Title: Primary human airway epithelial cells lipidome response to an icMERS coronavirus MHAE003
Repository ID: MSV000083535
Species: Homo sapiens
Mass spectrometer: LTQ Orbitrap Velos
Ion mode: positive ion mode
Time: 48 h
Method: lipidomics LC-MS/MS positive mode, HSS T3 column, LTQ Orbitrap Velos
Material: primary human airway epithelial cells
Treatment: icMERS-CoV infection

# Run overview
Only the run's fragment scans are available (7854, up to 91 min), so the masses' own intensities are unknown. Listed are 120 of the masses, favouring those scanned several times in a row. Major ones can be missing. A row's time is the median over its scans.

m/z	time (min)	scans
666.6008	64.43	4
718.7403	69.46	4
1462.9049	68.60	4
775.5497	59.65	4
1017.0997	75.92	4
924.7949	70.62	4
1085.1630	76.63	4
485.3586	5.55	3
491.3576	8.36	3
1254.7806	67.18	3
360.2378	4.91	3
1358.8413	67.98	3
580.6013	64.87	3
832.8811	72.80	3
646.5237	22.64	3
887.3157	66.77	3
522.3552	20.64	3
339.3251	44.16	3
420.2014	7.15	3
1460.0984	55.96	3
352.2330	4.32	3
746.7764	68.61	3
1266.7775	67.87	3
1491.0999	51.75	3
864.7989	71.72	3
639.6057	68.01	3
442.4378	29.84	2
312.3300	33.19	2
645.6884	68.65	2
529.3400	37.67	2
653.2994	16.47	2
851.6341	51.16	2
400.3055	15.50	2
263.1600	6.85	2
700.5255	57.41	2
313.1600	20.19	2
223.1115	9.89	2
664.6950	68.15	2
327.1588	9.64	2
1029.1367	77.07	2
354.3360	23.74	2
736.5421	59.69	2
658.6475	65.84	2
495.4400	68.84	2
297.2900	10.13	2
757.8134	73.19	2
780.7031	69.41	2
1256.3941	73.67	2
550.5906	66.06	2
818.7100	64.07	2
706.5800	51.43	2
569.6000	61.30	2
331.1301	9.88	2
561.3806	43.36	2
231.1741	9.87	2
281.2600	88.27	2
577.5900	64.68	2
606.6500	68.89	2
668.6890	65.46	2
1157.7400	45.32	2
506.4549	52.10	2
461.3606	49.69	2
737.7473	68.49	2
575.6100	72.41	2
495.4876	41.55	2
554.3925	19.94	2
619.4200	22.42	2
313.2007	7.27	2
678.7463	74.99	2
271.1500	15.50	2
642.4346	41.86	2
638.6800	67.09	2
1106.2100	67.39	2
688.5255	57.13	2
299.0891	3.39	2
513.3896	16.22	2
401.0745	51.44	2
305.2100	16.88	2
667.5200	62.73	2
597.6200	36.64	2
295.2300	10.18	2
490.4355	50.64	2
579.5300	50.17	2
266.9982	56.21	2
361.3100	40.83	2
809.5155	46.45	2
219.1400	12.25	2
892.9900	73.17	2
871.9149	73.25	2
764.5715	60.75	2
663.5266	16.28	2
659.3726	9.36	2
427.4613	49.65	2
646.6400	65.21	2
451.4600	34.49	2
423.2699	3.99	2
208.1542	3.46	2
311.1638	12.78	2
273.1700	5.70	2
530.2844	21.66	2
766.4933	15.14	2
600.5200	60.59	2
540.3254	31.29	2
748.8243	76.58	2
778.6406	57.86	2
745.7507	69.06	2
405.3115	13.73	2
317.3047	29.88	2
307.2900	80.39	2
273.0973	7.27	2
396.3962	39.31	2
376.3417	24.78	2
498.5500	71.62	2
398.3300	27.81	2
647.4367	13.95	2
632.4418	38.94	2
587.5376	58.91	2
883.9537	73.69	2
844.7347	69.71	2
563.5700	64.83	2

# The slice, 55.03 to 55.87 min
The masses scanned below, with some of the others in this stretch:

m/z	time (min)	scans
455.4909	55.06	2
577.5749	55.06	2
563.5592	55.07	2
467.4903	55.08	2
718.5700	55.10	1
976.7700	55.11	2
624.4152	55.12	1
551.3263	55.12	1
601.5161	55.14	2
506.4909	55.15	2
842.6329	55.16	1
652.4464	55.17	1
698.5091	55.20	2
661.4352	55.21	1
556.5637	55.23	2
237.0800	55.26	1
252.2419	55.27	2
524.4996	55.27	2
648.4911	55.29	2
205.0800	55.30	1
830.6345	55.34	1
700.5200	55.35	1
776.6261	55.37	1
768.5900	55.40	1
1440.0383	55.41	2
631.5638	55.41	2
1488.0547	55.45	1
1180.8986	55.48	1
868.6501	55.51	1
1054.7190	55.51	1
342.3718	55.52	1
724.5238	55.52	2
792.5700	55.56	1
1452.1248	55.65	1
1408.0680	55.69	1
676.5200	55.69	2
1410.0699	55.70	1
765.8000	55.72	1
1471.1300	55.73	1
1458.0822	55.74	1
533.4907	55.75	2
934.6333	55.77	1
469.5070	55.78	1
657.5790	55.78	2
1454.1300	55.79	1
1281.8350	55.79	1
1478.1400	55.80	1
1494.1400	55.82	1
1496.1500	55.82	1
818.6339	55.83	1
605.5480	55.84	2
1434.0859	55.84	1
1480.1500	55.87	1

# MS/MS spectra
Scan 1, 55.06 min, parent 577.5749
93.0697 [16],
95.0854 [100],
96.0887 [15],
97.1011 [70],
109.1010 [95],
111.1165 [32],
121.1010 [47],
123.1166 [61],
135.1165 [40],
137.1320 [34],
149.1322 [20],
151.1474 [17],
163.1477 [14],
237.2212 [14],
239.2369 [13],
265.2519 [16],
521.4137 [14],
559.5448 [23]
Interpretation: Fragments with one fitting formula: 123.1166 C9H15+, 121.1010 C9H13+, 109.1010 C8H13+, 97.1011 C7H13+, 95.0854 C7H11+.

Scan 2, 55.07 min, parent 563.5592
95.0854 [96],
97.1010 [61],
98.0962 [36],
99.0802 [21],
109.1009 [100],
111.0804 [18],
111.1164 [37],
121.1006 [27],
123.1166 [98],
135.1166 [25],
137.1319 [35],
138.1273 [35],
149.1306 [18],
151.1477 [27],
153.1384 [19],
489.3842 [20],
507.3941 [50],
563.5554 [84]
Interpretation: Fragments with one fitting formula: 123.1166 C9H15+, 111.1164 C8H15+, 109.1009 C8H13+, 97.1010 C7H13+, 95.0854 C7H11+.

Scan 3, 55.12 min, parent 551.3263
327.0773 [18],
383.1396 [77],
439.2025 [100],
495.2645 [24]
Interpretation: Fragments: 495.2645 C30H40O4P+, 439.2025 C26H32O4P+, 383.1396 C22H24O4P+, 327.0773 C18H16O4P+. Tentatively bis(2,4-ditert-butylphenyl) phenyl phosphate, CC(C)(C)c1ccc(OP(=O)(Oc2ccccc2)Oc2ccc(C(C)(C)C)cc2C(C)(C)C)c(C(C)(C)C)c1 or a related isomer (C34H47O4P, [M+H]+). Confidence 0.52.
Candidates for C34H47O4P [M+H]+, with the chance of each: 0.34 bis(2,4-ditert-butylphenyl) phenyl phosphate, CC(C)(C)c1ccc(OP(=O)(Oc2ccccc2)Oc2ccc(C(C)(C)C)cc2C(C)(C)C)c(C(C)(C)C)c1; 0.66 other

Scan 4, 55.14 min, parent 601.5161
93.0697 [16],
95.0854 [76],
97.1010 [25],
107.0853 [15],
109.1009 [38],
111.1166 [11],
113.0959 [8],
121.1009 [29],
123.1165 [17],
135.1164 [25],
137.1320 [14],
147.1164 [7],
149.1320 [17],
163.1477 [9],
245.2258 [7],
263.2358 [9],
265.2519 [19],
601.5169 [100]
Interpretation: Fragment formulas: 109.1009 C8H13+, 95.0854 C7H11+. Ion C39H69O4+, likely [M+H-H2O]+ of C39H70O5; structure open. Confidence 0.83.

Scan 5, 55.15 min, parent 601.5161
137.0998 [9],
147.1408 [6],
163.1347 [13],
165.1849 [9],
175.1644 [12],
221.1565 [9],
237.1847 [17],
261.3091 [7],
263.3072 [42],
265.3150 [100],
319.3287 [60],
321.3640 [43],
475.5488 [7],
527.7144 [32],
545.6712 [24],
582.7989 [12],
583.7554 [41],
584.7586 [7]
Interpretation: Composition C39H69O4+; not identified further. This scan alone may not settle the call. Much of the strong signal is not assigned to this ion.

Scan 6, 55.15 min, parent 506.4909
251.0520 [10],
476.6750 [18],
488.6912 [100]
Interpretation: Composition C33H64NO2+; not identified further. This scan alone may not settle the call. Much of the strong signal is not assigned to this ion.

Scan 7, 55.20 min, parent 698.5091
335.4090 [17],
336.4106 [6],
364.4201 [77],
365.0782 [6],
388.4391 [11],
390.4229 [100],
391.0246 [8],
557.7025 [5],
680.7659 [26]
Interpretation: Tentative composition C39H73NO7P+. Much of the strong signal is not assigned to this ion.

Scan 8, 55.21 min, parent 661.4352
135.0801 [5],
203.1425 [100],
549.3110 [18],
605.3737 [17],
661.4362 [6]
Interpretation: Peaks explained: 549.3110 C34H46O4P+, 203.1425 C14H19O+. Tentative composition C42H62O4P+. Confidence 0.66.
Candidates for C42H61O4P [M+H]+, with the chance of each: 0.43 Cc1cc(CCCOp2oc3c(C(C)(C)C)cc(C(C)(C)C)cc3c3cc(C(C)(C)C)cc(C(C)(C)C)c3o2)cc(C(C)(C)C)c1O; 0.57 other

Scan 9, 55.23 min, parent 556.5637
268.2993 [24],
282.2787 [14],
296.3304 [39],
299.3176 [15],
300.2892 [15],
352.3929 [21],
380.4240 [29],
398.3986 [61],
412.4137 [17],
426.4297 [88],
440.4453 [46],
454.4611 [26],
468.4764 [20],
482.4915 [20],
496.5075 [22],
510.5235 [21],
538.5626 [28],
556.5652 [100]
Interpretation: Peaks explained: 426.4297 C27H56NO2+, 398.3986 C25H52NO2+. Ion C35H74NO3+, likely [M+H]+ of C35H73NO3; structure open. Confidence 0.81.

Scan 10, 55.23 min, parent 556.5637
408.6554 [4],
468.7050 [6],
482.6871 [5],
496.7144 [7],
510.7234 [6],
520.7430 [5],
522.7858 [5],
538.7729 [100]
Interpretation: Tentative composition C35H74NO3+. This scan alone may not settle the call. Much of the strong signal is not assigned to this ion.

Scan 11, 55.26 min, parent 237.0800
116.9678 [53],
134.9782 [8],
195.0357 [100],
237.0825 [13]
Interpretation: Reads as inorganic or metal-containing ion. Confidence 0.93.

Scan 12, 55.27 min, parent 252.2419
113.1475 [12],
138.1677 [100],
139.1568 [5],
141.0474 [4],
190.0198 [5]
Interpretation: Tentative composition C15H30N3+. This scan alone may not settle the call. Much of the strong signal is not assigned to this ion.

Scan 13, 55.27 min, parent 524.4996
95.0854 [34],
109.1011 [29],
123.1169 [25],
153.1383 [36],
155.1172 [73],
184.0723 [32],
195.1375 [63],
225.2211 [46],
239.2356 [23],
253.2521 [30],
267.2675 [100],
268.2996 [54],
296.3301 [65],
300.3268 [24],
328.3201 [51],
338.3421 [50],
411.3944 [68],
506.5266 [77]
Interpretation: Fragments with one fitting formula: 153.1383 C9H17N2+, 123.1169 C9H15+, 109.1011 C8H13+, 95.0854 C7H11+.

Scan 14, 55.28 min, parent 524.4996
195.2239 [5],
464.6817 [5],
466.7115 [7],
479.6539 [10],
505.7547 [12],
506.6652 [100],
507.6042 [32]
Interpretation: Tentative composition C33H66NO3+. This scan alone may not settle the call.

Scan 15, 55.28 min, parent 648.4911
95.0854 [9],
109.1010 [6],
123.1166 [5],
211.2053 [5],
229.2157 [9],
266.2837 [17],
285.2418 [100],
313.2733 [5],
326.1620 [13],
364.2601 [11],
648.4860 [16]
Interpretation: Tentatively the lipid PE O-30:1 (C35H70NO7P, [M+H]+). Confidence 0.61.

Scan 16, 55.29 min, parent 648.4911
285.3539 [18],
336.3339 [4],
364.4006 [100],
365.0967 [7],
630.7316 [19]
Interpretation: Composition C35H71NO7P+; not identified further. This scan alone may not settle the call.

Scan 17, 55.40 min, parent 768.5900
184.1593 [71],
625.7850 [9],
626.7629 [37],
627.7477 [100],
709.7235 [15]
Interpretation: Tentative composition C44H83NO7P+. This scan alone may not settle the call. Much of the strong signal is not assigned to this ion.

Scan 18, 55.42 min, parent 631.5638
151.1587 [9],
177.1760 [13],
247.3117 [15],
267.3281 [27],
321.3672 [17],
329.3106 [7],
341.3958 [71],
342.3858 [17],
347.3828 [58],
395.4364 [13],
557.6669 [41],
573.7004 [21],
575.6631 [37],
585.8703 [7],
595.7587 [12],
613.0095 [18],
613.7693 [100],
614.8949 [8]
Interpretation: Composition C41H75O4+; not identified further. This scan alone may not settle the call.

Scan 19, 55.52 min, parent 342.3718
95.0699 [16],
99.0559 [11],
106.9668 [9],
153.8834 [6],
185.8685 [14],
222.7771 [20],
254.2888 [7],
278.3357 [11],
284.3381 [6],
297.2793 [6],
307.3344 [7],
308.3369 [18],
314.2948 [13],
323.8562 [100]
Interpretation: Tentative composition C22H48NO+. This scan alone may not settle the call. Much of the strong signal is not assigned to this ion.

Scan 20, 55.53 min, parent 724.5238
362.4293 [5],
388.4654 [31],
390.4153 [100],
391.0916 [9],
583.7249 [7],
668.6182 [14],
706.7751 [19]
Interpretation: Composition C41H75NO7P+; not identified further. This scan alone may not settle the call. Much of the strong signal is not assigned to this ion.

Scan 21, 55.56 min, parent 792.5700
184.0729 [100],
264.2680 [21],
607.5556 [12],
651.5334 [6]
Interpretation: Assigned ions: 651.5334 C36H76O7P+, 264.2680 C18H34N+, 184.0729 C5H15NO4P+. Ion C42H83NO10P+, likely [M+H]+ of C42H82NO10P; structure open. Confidence 0.78.

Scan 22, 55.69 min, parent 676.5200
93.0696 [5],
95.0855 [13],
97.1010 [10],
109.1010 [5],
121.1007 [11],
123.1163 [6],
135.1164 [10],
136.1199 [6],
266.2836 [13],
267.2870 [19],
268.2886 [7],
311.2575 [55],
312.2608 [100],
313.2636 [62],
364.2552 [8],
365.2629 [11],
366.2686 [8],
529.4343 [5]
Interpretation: Fragments with one fitting formula: 135.1164 C10H15+, 123.1163 C9H15+, 121.1007 C9H13+, 97.1010 C7H13+, 95.0855 C7H11+.

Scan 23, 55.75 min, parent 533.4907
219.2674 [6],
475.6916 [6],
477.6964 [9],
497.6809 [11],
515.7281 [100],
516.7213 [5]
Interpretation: Composition C35H65O3+; not identified further. This scan alone may not settle the call. Much of the strong signal is not assigned to this ion.

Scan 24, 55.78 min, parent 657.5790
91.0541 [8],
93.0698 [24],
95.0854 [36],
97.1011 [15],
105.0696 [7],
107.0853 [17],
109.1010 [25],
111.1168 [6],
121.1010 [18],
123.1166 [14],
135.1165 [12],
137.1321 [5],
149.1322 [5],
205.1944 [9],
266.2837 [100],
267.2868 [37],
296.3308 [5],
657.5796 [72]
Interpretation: Tentative composition C43H77O4+. This scan alone may not settle the call. Confidence 0.76.

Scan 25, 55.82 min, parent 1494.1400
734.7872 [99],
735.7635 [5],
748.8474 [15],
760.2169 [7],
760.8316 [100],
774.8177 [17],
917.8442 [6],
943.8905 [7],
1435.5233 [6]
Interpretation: Tentative composition C80H164N2NaO16P2+. This ion alone may not settle the call. Much of the strong signal is not assigned to this ion.

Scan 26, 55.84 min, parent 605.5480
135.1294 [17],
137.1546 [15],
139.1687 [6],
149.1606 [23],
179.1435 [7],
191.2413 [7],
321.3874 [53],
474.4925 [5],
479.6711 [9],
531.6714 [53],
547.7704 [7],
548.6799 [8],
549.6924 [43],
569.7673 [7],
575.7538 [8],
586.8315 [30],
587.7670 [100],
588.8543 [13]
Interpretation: Composition C39H73O4+; not identified further. This scan alone may not settle the call.

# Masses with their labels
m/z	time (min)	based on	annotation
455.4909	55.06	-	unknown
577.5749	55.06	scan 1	unknown
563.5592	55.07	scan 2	unknown
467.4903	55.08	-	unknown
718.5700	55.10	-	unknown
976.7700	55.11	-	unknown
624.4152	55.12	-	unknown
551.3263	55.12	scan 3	tentatively bis(2,4-ditert-butylphenyl) phenyl phosphate or an isomer, C34H47O4P [M+H]+, usually a lab contaminant
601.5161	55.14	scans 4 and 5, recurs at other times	probably C39H70O5 [M+H-H2O]+ (perhaps background, or a peak's tail)
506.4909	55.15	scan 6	probably C33H64NO2+ (the spectrum may be mixed)
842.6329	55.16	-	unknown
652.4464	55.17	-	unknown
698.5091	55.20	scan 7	tentatively C39H73NO7P+ (the spectrum may be mixed)
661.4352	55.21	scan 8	tentatively C42H62O4P+
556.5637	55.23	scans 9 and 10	probably C35H73NO3 [M+H]+
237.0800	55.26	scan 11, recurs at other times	probably an inorganic or metal-containing ion (perhaps background, or a peak's tail)
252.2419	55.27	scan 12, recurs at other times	tentatively C15H30N3+ (the spectrum may be mixed) (perhaps background, or a peak's tail)
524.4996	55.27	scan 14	tentatively C33H66NO3+
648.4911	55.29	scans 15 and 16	tentatively PE O-30:1, C35H70NO7P [M+H]+
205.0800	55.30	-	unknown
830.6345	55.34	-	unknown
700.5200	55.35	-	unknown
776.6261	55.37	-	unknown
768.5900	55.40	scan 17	tentatively C44H83NO7P+ (the spectrum may be mixed)
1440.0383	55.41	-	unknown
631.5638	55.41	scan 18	probably C41H75O4+
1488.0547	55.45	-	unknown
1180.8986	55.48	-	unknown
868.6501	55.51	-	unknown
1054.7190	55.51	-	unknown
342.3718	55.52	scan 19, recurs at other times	tentatively C22H48NO+ (the spectrum may be mixed) (perhaps background, or a peak's tail)
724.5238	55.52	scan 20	probably C41H75NO7P+ (the spectrum may be mixed)
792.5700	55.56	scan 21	probably C42H82NO10P [M+H]+
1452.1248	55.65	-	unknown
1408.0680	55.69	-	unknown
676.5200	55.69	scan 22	unknown
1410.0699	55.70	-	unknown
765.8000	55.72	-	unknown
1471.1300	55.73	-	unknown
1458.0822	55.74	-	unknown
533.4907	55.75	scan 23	probably C35H65O3+ (the spectrum may be mixed)
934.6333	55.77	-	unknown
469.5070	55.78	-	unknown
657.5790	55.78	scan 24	tentatively C43H77O4+
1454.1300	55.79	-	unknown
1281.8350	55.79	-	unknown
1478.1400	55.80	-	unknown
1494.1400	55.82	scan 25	tentatively C80H164N2NaO16P2+ (the spectrum may be mixed)
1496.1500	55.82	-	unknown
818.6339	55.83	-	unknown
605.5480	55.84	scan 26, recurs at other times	probably C39H73O4+ (perhaps background, or a peak's tail)
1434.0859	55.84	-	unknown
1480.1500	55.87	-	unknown